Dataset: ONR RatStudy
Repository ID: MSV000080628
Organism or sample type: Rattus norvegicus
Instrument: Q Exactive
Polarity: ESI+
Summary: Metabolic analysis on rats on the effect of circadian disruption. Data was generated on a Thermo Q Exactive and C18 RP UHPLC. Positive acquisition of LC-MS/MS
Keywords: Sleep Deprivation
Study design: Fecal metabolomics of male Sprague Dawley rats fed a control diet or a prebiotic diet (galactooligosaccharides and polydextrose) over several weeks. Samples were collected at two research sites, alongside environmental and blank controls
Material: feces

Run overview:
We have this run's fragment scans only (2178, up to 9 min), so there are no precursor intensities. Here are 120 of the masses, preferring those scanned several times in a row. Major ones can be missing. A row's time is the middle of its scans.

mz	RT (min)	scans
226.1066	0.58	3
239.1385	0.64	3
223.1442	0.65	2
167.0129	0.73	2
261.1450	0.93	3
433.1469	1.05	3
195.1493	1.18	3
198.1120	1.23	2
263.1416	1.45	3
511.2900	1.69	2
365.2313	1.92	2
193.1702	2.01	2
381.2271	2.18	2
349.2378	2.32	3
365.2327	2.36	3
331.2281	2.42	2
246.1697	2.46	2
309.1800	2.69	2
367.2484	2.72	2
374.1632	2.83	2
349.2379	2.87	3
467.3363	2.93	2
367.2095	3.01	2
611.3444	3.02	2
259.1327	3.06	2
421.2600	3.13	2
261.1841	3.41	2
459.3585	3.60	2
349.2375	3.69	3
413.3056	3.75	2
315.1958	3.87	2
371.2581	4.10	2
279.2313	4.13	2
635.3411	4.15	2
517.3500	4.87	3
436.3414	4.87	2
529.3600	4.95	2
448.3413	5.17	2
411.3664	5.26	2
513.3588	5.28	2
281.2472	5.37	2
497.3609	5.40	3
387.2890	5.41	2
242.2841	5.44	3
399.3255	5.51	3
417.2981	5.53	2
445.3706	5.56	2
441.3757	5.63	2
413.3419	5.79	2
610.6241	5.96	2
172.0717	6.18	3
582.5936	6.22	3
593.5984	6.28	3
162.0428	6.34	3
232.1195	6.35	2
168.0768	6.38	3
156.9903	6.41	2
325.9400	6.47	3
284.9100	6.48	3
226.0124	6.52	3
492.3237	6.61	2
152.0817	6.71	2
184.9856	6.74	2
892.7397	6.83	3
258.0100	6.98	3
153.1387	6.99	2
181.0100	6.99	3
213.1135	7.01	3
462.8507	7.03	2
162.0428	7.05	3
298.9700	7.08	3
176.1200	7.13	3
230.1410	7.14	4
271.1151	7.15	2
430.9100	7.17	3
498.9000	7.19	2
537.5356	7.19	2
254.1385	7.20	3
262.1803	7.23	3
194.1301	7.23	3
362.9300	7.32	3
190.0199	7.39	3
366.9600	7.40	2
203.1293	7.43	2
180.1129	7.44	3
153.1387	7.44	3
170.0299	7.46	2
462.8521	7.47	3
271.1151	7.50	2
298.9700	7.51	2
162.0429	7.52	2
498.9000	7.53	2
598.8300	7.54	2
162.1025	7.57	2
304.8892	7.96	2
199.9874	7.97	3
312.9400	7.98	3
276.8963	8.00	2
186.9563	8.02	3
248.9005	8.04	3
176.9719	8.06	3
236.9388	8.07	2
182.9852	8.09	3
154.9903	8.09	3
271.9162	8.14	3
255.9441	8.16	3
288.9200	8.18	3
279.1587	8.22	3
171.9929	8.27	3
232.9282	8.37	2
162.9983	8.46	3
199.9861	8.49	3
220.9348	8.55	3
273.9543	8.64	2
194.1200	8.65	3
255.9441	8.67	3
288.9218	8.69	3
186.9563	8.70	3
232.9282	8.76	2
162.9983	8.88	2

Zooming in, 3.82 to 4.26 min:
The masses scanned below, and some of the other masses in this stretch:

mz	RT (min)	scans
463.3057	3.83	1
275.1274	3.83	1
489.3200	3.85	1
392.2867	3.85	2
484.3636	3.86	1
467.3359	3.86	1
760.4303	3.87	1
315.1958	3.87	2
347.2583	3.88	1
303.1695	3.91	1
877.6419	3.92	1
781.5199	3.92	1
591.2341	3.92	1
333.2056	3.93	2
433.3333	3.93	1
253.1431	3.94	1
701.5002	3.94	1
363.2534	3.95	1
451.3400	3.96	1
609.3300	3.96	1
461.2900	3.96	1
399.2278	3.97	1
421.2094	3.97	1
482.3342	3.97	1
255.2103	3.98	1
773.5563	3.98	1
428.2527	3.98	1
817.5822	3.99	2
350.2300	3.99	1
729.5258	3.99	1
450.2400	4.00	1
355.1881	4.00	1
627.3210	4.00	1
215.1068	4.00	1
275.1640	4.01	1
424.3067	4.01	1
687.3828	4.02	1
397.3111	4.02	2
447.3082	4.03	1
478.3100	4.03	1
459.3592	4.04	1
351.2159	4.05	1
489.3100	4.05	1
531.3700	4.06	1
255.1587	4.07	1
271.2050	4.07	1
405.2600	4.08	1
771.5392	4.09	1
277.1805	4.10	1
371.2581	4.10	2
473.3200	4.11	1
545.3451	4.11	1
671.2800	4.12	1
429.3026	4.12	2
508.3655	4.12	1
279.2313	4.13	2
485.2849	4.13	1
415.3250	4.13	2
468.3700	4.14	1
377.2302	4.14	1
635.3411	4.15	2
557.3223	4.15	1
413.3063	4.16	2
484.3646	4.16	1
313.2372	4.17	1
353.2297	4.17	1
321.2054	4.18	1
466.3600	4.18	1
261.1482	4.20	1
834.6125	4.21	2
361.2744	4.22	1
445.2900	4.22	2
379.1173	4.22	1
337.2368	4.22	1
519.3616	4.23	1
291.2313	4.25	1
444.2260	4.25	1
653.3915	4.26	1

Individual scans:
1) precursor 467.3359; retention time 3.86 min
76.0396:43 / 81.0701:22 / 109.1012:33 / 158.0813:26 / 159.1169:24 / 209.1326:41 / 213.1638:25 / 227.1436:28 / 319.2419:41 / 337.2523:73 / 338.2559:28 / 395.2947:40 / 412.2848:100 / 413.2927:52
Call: Likely formula C27H46O6 ([M+H]+, ion C27H47O6+). This scan alone may not settle the call.
Assigned peaks: m/z 81.0701 C6H9+; m/z 109.1012 C8H13+; m/z 159.1169 C12H15+; m/z 209.1326 C16H17+; m/z 213.1638 C16H21+; m/z 227.1436 C16H19O+; m/z 319.2419 C24H31+; m/z 337.2523 C24H33O+; m/z 395.2947 C27H39O2+; m/z 412.2848 C23H40O6+•; m/z 413.2927 C23H41O6+ loss of C4H6

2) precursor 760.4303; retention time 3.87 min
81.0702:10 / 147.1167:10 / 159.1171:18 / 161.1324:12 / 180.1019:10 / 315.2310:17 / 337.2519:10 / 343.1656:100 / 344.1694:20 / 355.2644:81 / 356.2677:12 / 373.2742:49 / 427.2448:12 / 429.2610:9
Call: Small ions: 161.1324 C12H17+, 159.1171 C12H15+, 147.1167 C11H15+, 81.0702 C6H9+.

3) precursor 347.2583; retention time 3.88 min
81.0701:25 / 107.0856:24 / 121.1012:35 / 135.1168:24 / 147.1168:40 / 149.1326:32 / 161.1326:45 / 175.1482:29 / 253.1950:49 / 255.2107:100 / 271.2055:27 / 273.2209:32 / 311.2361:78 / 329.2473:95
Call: The ion is C22H35O3+.
Chance of each structure: CC1C(=O)OC2CC3C4CCC5CC(O)CCC5(C)C4CCC3(C)C21 as [M+H]+ 13%; Dinordeoxycholic acid, CC(C(=O)O)C1CCC2C3CCC4CC(O)CCC4(C)C3CC(O)C12C as [M+H-H2O]+ 6%; Bis-nor-chenodeoxycholic-acid, CC(C(=O)O)C1CCC2C3C(O)CC4CC(O)CCC4(C)C3CCC12C as [M+H-H2O]+ 4%; not listed 77%
Assigned peaks: m/z 81.0701 C6H9+; m/z 107.0856 C8H11+; m/z 135.1168 C10H15+; m/z 147.1168 C11H15+; m/z 149.1326 C11H17+; m/z 161.1326 C12H17+; m/z 175.1482 C13H19+; m/z 253.1950 C19H25+; m/z 255.2107 C19H27+ loss of C3H8O3; m/z 271.2055 C19H27O+ loss of C3H8O2; m/z 273.2209 C19H29O+ loss of C3H6O2; m/z 311.2361 C22H31O+ loss of 2 H2O; m/z 329.2473 C22H33O2+ loss of H2O

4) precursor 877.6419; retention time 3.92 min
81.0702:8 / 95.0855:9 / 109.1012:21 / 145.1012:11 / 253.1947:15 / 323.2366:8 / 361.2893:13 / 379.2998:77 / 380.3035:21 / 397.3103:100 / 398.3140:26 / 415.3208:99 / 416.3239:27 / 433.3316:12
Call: Small ions: 145.1012 C11H13+, 109.1012 C8H13+, 95.0855 C7H11+, 81.0702 C6H9+.

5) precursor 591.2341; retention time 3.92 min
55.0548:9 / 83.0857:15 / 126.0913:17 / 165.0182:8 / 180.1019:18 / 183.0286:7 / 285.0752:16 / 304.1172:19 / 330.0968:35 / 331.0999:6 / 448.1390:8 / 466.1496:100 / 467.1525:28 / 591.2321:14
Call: Small ions: 83.0857 C6H11+, 55.0548 C4H7+.

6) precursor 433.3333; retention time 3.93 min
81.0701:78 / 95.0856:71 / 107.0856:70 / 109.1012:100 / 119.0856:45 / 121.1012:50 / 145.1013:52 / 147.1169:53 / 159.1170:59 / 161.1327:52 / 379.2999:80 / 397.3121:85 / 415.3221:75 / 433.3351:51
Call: Neutral losses: H2O to 415.3221, 2 H2O to 397.3121, 3 H2O to 379.2999. Small ions: 161.1327 C12H17+, 159.1170 C12H15+, 147.1169 C11H15+, 145.1013 C11H13+, 119.0856 C9H11+, 109.1012 C8H13+, 107.0856 C8H11+, 95.0856 C7H11+, 81.0701 C6H9+.

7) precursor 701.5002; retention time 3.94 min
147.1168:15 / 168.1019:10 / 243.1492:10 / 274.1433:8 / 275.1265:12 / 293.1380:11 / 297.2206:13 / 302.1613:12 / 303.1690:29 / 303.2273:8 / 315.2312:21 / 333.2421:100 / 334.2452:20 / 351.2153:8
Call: Best ion formula, uncertain: C42H69O8+. This scan alone may not settle the call.
Assigned peaks: m/z 147.1168 C11H15+; m/z 275.1265 C16H19O4+; m/z 293.1380 C16H21O5+; m/z 297.2206 C21H29O+; m/z 315.2312 C21H31O2+; m/z 333.2421 C21H33O3+; m/z 351.2153 C20H31O5+

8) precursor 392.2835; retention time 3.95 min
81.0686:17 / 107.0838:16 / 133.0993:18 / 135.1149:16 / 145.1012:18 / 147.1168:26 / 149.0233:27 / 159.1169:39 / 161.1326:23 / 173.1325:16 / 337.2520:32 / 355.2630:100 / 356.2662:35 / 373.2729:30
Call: Small ions: 173.1325 C13H17+, 161.1326 C12H17+, 159.1169 C12H15+, 147.1168 C11H15+, 145.1012 C11H13+.

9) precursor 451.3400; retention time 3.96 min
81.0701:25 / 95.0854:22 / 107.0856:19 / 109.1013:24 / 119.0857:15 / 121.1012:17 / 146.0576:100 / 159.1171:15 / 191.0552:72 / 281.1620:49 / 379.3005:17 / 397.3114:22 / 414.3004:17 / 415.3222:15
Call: The ion is C27H47O5+. This scan alone may not settle the call.
Assigned peaks: m/z 81.0701 C6H9+; m/z 95.0854 C7H11+; m/z 107.0856 C8H11+; m/z 109.1013 C8H13+; m/z 119.0857 C9H11+; m/z 159.1171 C12H15+; m/z 379.3005 C27H39O+; m/z 397.3114 C27H41O2+ loss of 3 H2O; m/z 415.3222 C27H43O3+ loss of 2 H2O

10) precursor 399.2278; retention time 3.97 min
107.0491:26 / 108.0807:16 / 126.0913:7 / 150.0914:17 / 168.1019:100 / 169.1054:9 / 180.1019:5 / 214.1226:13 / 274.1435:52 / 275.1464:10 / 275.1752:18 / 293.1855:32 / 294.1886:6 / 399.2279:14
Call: Likely formula C23H30N2O4 ([M+H]+, ion C23H31N2O4+).
Assigned peaks: m/z 107.0491 C7H7O+; m/z 108.0807 C7H10N+; m/z 126.0913 C7H12NO+; m/z 150.0914 C9H12NO+; m/z 168.1019 C9H14NO2+; m/z 180.1019 C10H14NO2+; m/z 214.1226 C14H16NO+; m/z 274.1435 C16H20NO3+; m/z 275.1752 C16H23N2O2+; m/z 293.1855 C16H25N2O3+; m/z 399.2279 precursor

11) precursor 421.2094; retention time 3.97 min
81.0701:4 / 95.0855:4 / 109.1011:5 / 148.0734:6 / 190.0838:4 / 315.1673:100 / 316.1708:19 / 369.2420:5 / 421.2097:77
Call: Appears at about the same time as scan 10, and the two masses fit one molecule, C23H30N2O4, as [M+H]+ there and [M+Na]+ here. That would make the ion C23H30N2NaO4+.
Assigned peaks: m/z 81.0701 C6H9+; m/z 95.0855 C7H11+; m/z 109.1011 C8H13+; m/z 148.0734 C7H11NNaO+; m/z 190.0838 C9H13NNaO2+; m/z 315.1673 C16H24N2NaO3+; m/z 421.2097 precursor

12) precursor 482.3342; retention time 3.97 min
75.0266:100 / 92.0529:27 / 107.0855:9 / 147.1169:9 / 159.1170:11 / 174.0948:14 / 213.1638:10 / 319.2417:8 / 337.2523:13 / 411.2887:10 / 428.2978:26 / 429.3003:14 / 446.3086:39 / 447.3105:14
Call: Small ions: 159.1170 C12H15+, 147.1169 C11H15+, 107.0855 C8H11+.

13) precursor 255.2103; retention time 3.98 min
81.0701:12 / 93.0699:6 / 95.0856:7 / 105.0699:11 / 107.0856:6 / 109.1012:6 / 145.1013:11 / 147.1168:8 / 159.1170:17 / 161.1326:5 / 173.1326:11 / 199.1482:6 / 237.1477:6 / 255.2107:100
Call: Best ion formula, uncertain: C19H27+.
Assigned peaks: m/z 81.0701 C6H9+; m/z 93.0699 C7H9+; m/z 95.0856 C7H11+; m/z 105.0699 C8H9+; m/z 107.0856 C8H11+; m/z 109.1012 C8H13+; m/z 145.1013 C11H13+; m/z 147.1168 C11H15+; m/z 159.1170 C12H15+ loss of C7H12; m/z 161.1326 C12H17+ loss of C7H10; m/z 173.1326 C13H17+ loss of C6H10; m/z 199.1482 C15H19+ loss of C4H8; m/z 255.2107 precursor

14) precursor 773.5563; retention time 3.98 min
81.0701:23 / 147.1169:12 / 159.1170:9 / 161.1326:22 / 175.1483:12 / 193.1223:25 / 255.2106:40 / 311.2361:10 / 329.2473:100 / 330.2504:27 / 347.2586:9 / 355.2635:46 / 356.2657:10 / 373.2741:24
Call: Small ions: 161.1326 C12H17+, 159.1170 C12H15+, 147.1169 C11H15+, 81.0701 C6H9+.

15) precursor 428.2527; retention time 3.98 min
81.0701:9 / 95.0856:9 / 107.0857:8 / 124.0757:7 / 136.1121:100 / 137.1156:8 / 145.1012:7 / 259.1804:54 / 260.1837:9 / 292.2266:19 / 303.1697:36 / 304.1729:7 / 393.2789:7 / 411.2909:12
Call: Small ions: 145.1012 C11H13+, 136.1121 C9H14N+, 107.0857 C8H11+, 95.0856 C7H11+, 81.0701 C6H9+.

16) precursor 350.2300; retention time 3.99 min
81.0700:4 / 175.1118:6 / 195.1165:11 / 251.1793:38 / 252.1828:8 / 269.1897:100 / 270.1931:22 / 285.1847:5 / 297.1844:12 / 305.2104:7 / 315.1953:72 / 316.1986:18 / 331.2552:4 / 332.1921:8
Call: Tentatively CC(C)(O)c1ccc2c(c1)C(O)CC1C(C)(C(=O)O)CCCC21C or a related isomer (C20H28O4, [M+NH4]+).
Chance of each structure for C20H28O4 [M+NH4]+: CC(C)(O)c1ccc2c(c1)C(O)CC1C(C)(C(=O)O)CCCC21C 28%; CC(CO)c1ccc2c(c1)C(O)CC1C(C)(C(=O)O)CCCC21C 12%; 1beta,7beta-Dihydroxydehydroabietic acid, CC(C)c1ccc2c(c1)C(O)CC1C(C)(C(=O)O)CCC(O)C21C 5%; CC(C)(O)c1ccc2c(c1)CCC1C(C)(C(=O)O)CCC(O)C21C 3%; CC(O)(CO)c1ccc2c(c1)CCC1C(C)(C(=O)O)CCCC21C 3%; not listed 49%
Assigned peaks: m/z 81.0700 C6H9+; m/z 175.1118 C12H15O+; m/z 251.1793 C19H23+; m/z 269.1897 C19H25O+; m/z 285.1847 C19H25O2+; m/z 297.1844 C20H25O2+ loss of 2 H2O + NH3; m/z 305.2104 C19H29O3+ loss of CH3NO; m/z 315.1953 C20H27O3+ loss of H2O + NH3

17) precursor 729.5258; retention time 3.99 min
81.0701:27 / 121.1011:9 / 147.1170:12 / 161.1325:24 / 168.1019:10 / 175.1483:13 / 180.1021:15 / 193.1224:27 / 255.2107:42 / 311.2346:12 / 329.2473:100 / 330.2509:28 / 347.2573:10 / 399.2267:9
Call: Best ion formula, uncertain: C44H73O8+.
Chance of each structure for C22H36O4 [2M+H]+: Bis-nor-chenodeoxycholic-acid, CC(C(=O)O)C1CCC2C3C(O)CC4CC(O)CCC4(C)C3CCC12C 5%; Dinorhyodeoxycholic acid, CC(C(=O)O)C1CCC2C3CC(O)C4CC(O)CCC4(C)C3CCC12C 5%; not listed 90%
Assigned peaks: m/z 81.0701 C6H9+; m/z 147.1170 C11H15+; m/z 161.1325 C12H17+; m/z 175.1483 C13H19+; m/z 193.1224 C12H17O2+; m/z 255.2107 C19H27+; m/z 329.2473 C22H33O2+; m/z 347.2573 C22H35O3+

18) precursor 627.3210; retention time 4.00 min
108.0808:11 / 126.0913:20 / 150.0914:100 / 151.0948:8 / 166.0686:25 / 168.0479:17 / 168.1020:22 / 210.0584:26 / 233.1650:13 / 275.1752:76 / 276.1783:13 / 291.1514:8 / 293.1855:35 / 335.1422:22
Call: Best ion formula, uncertain: C33H47N4O6S+.
Assigned peaks: m/z 108.0808 C7H10N+; m/z 126.0913 C7H12NO+; m/z 150.0914 C9H12NO+; m/z 166.0686 C9H12NS+; m/z 168.0479 C8H10NOS+; m/z 168.1020 C9H14NO2+; m/z 210.0584 C10H12NO2S+; m/z 233.1650 C14H21N2O+; m/z 275.1752 C16H23N2O2+; m/z 293.1855 C16H25N2O3+

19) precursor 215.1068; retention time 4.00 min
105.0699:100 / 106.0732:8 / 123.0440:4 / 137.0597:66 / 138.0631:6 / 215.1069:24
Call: Tentatively Dihydropinosylvin, Oc1cc(O)cc(CCc2ccccc2)c1 or a related isomer (C14H14O2, [M+H]+).
Assigned peaks: m/z 105.0699 C8H9+; m/z 123.0440 C7H7O2+ loss of C7H8; m/z 137.0597 C8H9O2+ loss of C6H6; m/z 215.1069 precursor

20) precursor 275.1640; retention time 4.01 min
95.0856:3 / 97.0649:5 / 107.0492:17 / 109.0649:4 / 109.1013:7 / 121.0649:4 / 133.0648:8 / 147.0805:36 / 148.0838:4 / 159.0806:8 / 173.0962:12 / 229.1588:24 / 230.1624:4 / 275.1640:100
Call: Tentatively Podocarpic acid, CC1(C(=O)O)CCCC2(C)c3cc(O)ccc3CCC12 (C17H22O3, [M+H]+).
Chance of each structure for C17H22O3 [M+H]+: Podocarpic acid, CC1(C(=O)O)CCCC2(C)c3cc(O)ccc3CCC12 61%; 13-Hydroxy-8,11,13-podocarpatrien-18-oic acid, CC1(C(=O)O)CCCC2(C)c3ccc(O)cc3CCC12 9%; CC12CCC(=O)C=C1CCC1C2=CCCC1(C)C(=O)O 7%; not listed 23%
Assigned peaks: m/z 95.0856 C7H11+; m/z 97.0649 C6H9O+; m/z 107.0492 C7H7O+; m/z 109.0649 C7H9O+; m/z 109.1013 C8H13+; m/z 121.0649 C8H9O+; m/z 133.0648 C9H9O+; m/z 147.0805 C10H11O+; m/z 159.0806 C11H11O+; m/z 173.0962 C12H13O+; m/z 229.1588 C16H21O+ loss of CH2O2; m/z 275.1640 precursor

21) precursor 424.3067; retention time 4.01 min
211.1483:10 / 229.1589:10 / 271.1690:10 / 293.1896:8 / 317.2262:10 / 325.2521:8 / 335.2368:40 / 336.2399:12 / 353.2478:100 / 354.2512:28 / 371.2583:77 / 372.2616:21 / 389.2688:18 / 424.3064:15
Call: [M+NH4]+ of C24H38O5; probably 3-Dehydrocholic acid, CC(CCC(=O)O)C1CCC2C3C(O)CC4CC(=O)CCC4(C)C3CC(O)C12C or a near isomer. This scan alone may not settle the call.
Chance of each structure for C24H38O5 [M+NH4]+: 3-Dehydrocholic acid, CC(CCC(=O)O)C1CCC2C3C(O)CC4CC(=O)CCC4(C)C3CC(O)C12C 35%; not listed 65%
Assigned peaks: m/z 211.1483 C16H19+; m/z 229.1589 C16H21O+; m/z 293.1896 C21H25O+; m/z 325.2521 C23H33O+; m/z 335.2368 C24H31O+; m/z 353.2478 C24H33O2+; m/z 371.2583 C24H35O3+ loss of 2 H2O + NH3; m/z 389.2688 C24H37O4+ loss of H2O + NH3; m/z 424.3064 precursor

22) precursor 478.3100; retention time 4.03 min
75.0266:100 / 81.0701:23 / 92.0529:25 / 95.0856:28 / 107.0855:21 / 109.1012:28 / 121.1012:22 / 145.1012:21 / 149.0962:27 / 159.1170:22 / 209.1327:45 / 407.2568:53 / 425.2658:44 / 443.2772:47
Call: Small ions: 159.1170 C12H15+, 145.1012 C11H13+, 109.1012 C8H13+, 107.0855 C8H11+, 95.0856 C7H11+, 81.0701 C6H9+.

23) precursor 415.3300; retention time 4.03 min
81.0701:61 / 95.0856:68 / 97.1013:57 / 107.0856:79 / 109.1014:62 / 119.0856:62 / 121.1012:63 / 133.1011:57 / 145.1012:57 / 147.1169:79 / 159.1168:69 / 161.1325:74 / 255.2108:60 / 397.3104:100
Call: Small ions: 161.1325 C12H17+, 159.1168 C12H15+, 147.1169 C11H15+, 145.1012 C11H13+, 133.1011 C10H13+, 119.0856 C9H11+, 109.1014 C8H13+, 107.0856 C8H11+, 97.1013 C7H13+, 95.0856 C7H11+, 81.0701 C6H9+.

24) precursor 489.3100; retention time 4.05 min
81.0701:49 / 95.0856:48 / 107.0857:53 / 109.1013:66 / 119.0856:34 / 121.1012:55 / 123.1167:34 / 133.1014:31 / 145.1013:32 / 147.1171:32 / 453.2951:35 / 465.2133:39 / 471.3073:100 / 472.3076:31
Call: Small ions: 147.1171 C11H15+, 145.1013 C11H13+, 133.1014 C10H13+, 123.1167 C9H15+, 119.0856 C9H11+, 109.1013 C8H13+, 107.0857 C8H11+, 95.0856 C7H11+, 81.0701 C6H9+.

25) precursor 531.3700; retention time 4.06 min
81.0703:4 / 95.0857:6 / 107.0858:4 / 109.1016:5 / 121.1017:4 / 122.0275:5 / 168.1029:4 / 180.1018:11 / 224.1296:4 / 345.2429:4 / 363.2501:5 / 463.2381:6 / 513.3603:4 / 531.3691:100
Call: Best ion formula, uncertain: C32H51O6+. This scan alone may not settle the call.
Assigned peaks: m/z 81.0703 C6H9+; m/z 95.0857 C7H11+; m/z 107.0858 C8H11+; m/z 109.1016 C8H13+; m/z 345.2429 C22H33O3+; m/z 513.3603 C32H49O5+ loss of H2O; m/z 531.3691 precursor

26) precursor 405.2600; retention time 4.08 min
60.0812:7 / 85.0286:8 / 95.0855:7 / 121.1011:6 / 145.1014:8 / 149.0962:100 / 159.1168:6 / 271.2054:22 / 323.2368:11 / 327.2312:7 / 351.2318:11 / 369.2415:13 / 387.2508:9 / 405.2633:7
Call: Best ion formula, uncertain: C24H37O5+.
Assigned peaks: m/z 85.0286 C4H5O2+; m/z 95.0855 C7H11+; m/z 145.1014 C11H13+; m/z 149.0962 C10H13O+; m/z 159.1168 C12H15+; m/z 271.2054 C19H27O+; m/z 323.2368 C23H31O+; m/z 327.2312 C22H31O2+ loss of C2H6O3; m/z 351.2318 C24H31O2+ loss of 3 H2O; m/z 369.2415 C24H33O3+ loss of 2 H2O; m/z 387.2508 C24H35O4+ loss of H2O; m/z 405.2633 precursor

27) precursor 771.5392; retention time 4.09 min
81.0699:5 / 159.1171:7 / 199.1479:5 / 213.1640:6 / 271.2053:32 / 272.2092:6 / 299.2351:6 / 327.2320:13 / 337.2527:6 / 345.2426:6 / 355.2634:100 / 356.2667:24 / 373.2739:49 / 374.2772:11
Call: Small ions: 159.1171 C12H15+, 81.0699 C6H9+.

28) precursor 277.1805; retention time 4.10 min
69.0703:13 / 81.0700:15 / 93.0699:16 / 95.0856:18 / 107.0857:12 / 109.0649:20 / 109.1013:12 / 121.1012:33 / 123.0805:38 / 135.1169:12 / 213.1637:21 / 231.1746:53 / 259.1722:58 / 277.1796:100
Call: The ion is C17H25O3+.
Chance of each structure for C17H24O3 [M+H]+: 13-Keto-8(14)-Podocarpen-18-oic acid, CC1(C(=O)O)CCCC2(C)C3CCC(=O)C=C3CCC12 10%; not listed 90%
Assigned peaks: m/z 69.0703 C5H9+; m/z 81.0700 C6H9+; m/z 93.0699 C7H9+; m/z 95.0856 C7H11+; m/z 107.0857 C8H11+; m/z 109.0649 C7H9O+; m/z 109.1013 C8H13+; m/z 123.0805 C8H11O+; m/z 135.1169 C10H15+; m/z 213.1637 C16H21+ loss of CH2O2 + H2O; m/z 231.1746 C16H23O+ loss of CH2O2; m/z 277.1796 precursor

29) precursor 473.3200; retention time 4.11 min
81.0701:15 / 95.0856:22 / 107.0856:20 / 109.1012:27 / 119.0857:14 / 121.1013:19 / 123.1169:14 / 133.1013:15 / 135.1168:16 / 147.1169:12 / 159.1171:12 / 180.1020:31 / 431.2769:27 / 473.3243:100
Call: Likely formula C27H46O5 ([M+Na]+, ion C27H46NaO5+).
Chance of each structure for C27H46O5 [M+Na]+: CC(C)OC(=O)CCC(C)C1CCC2C3C(O)C(O)C4CC(O)CCC4(C)C3CCC12C 14%; CCCOC(=O)CCC(C)C1CCC2C3C(O)CC4CC(O)CCC4(C)C3CC(O)C12C 3%; not listed 83%
Assigned peaks: m/z 81.0701 C6H9+; m/z 95.0856 C7H11+; m/z 107.0856 C8H11+; m/z 109.1012 C8H13+; m/z 119.0857 C9H11+; m/z 123.1169 C9H15+; m/z 133.1013 C10H13+; m/z 135.1168 C10H15+; m/z 147.1169 C11H15+; m/z 159.1171 C12H15+; m/z 431.2769 C24H40NaO5+ loss of C3H6; m/z 473.3243 precursor

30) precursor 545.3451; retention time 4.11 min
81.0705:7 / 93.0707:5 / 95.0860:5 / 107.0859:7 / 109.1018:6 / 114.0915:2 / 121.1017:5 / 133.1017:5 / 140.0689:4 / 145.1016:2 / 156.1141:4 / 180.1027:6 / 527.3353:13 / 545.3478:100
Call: Best ion formula, uncertain: C32H49O7+. This scan alone may not settle the call.
Assigned peaks: m/z 81.0705 C6H9+; m/z 93.0707 C7H9+; m/z 95.0860 C7H11+; m/z 107.0859 C8H11+; m/z 109.1018 C8H13+; m/z 133.1017 C10H13+; m/z 145.1016 C11H13+; m/z 527.3353 C32H47O6+ loss of H2O; m/z 545.3478 precursor

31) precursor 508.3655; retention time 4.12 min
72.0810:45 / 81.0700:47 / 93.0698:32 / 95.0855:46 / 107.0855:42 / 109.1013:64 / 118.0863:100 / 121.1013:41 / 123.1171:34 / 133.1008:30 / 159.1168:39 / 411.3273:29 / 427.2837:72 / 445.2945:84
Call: Best ion formula, uncertain: C29H50NO6+.
Assigned peaks: m/z 81.0700 C6H9+; m/z 93.0698 C7H9+; m/z 95.0855 C7H11+; m/z 107.0855 C8H11+; m/z 109.1013 C8H13+; m/z 123.1171 C9H15+; m/z 133.1008 C10H13+; m/z 159.1168 C12H15+; m/z 411.3273 C28H43O2+; m/z 427.2837 C27H39O4+; m/z 445.2945 C27H41O5+

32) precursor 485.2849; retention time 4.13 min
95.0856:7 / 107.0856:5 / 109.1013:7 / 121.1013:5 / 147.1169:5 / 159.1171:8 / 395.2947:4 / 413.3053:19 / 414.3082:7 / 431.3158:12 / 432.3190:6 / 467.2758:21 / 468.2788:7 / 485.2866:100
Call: Likely formula C27H42O6 ([M+Na]+, ion C27H42NaO6+). This scan alone may not settle the call.
Assigned peaks: m/z 95.0856 C7H11+; m/z 107.0856 C8H11+; m/z 109.1013 C8H13+; m/z 147.1169 C11H15+; m/z 159.1171 C12H15+; m/z 467.2758 C27H40NaO5+ loss of H2O; m/z 485.2866 precursor

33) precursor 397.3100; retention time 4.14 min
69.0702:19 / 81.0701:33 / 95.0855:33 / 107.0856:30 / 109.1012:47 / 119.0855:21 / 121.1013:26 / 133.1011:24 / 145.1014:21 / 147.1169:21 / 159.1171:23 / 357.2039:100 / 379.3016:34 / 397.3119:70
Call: The ion is C27H41O2+. Class: Steroids and steroid derivatives.
Assigned peaks: m/z 69.0702 C5H9+; m/z 81.0701 C6H9+; m/z 95.0855 C7H11+; m/z 107.0856 C8H11+; m/z 109.1012 C8H13+; m/z 119.0855 C9H11+; m/z 133.1011 C10H13+; m/z 145.1014 C11H13+; m/z 147.1169 C11H15+; m/z 159.1171 C12H15+; m/z 379.3016 C27H39O+ loss of H2O; m/z 397.3119 precursor

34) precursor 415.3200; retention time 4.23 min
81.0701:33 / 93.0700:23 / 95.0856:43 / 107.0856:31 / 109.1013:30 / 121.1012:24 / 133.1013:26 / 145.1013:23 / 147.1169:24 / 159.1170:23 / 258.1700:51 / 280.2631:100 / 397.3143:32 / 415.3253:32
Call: The ion is C27H43O3+.
Assigned peaks: m/z 81.0701 C6H9+; m/z 93.0700 C7H9+; m/z 95.0856 C7H11+; m/z 107.0856 C8H11+; m/z 109.1013 C8H13+; m/z 133.1013 C10H13+; m/z 145.1013 C11H13+; m/z 147.1169 C11H15+; m/z 159.1170 C12H15+; m/z 415.3253 precursor

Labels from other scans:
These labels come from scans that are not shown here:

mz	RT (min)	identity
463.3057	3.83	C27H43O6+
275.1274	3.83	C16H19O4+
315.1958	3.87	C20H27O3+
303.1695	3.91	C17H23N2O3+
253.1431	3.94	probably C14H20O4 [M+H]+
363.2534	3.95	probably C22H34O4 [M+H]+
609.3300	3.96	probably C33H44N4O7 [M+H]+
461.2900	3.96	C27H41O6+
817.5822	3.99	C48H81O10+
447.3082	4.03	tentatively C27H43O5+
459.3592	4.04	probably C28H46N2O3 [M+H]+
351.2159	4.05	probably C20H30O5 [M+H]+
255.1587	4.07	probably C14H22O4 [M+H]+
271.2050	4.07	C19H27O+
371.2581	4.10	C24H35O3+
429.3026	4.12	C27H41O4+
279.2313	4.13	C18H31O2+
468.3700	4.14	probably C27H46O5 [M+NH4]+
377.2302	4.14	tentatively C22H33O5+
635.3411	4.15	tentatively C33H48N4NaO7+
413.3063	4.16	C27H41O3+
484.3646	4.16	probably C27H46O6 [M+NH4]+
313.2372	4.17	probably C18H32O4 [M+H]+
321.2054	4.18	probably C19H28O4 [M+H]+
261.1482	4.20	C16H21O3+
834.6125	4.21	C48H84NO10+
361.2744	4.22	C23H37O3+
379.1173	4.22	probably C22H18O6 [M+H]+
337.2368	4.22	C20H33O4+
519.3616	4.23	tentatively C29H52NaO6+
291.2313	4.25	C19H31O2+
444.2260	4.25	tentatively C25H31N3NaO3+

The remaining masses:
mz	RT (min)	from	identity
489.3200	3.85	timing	probably [M+Na]+ of the molecule that gives 467.3359 (C27H46O6)
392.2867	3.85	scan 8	not assigned
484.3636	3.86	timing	probably [M+NH4]+ of the molecule that gives 467.3359 (C27H46O6)
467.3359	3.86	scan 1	probably C27H46O6 [M+H]+
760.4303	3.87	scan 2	not assigned
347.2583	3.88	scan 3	C22H35O3+
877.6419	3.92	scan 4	not assigned
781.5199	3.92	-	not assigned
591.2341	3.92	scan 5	not assigned
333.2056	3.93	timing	probably [M+H]+ of the molecule that gives 350.2300 (C20H28O4)
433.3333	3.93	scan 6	not assigned
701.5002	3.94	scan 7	tentatively C42H69O8+
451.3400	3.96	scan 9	probably C27H47O5+
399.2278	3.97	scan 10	probably C23H30N2O4 [M+H]+
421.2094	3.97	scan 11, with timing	probably [M+Na]+ of the molecule that gives 399.2278 (C23H30N2O4)
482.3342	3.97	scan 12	not assigned
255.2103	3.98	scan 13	tentatively C19H27+
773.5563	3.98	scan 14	not assigned
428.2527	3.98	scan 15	not assigned
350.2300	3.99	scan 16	tentatively CC(C)(O)c1ccc2c(c1)C(O)CC1C(C)(C(=O)O)CCCC21C or an isomer, C20H28O4 [M+NH4]+
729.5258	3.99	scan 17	tentatively C44H73O8+
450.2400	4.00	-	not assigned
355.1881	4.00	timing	probably [M+Na]+ of the molecule that gives 350.2300 (C20H28O4)
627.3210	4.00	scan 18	tentatively C33H47N4O6S+
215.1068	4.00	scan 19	tentatively Dihydropinosylvin or an isomer, C14H14O2 [M+H]+
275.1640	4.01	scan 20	tentatively Podocarpic acid, C17H22O3 [M+H]+
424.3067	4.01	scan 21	likely 3-Dehydrocholic acid or an isomer, C24H38O5 [M+NH4]+
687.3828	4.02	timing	probably [2M+Na]+ of the molecule that gives 350.2300 (C20H28O4)
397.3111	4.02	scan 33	C27H41O2+
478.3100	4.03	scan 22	not assigned
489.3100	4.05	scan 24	not assigned
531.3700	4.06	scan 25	tentatively C32H51O6+
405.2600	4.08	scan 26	tentatively C24H37O5+
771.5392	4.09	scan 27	not assigned
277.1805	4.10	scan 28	C17H25O3+
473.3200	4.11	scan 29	probably C27H46O5 [M+Na]+
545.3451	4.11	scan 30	tentatively C32H49O7+
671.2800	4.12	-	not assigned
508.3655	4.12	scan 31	tentatively C29H50NO6+
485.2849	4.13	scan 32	probably C27H42O6 [M+Na]+
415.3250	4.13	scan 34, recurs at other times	C27H43O3+ (perhaps background, or a peak's tail)
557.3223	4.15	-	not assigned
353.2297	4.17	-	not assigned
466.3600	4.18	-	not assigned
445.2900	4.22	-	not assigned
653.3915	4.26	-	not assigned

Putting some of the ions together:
- At 3.86 min, 3 masses probably come from one molecule, C27H46O6: 467.3359 [M+H]+, 489.3200 [M+Na]+ and 484.3636 [M+NH4]+.
- At 3.97 min, 2 masses probably come from one molecule, C23H30N2O4: 399.2278 [M+H]+ and 421.2094 [M+Na]+.
- At 3.99 min, 4 masses probably come from one molecule, tentatively CC(C)(O)c1ccc2c(c1)C(O)CC1C(C)(C(=O)O)CCCC21C or an isomer (C20H28O4): 350.2300 [M+NH4]+, 333.2056 [M+H]+, 355.1881 [M+Na]+ and 687.3828 [2M+Na]+.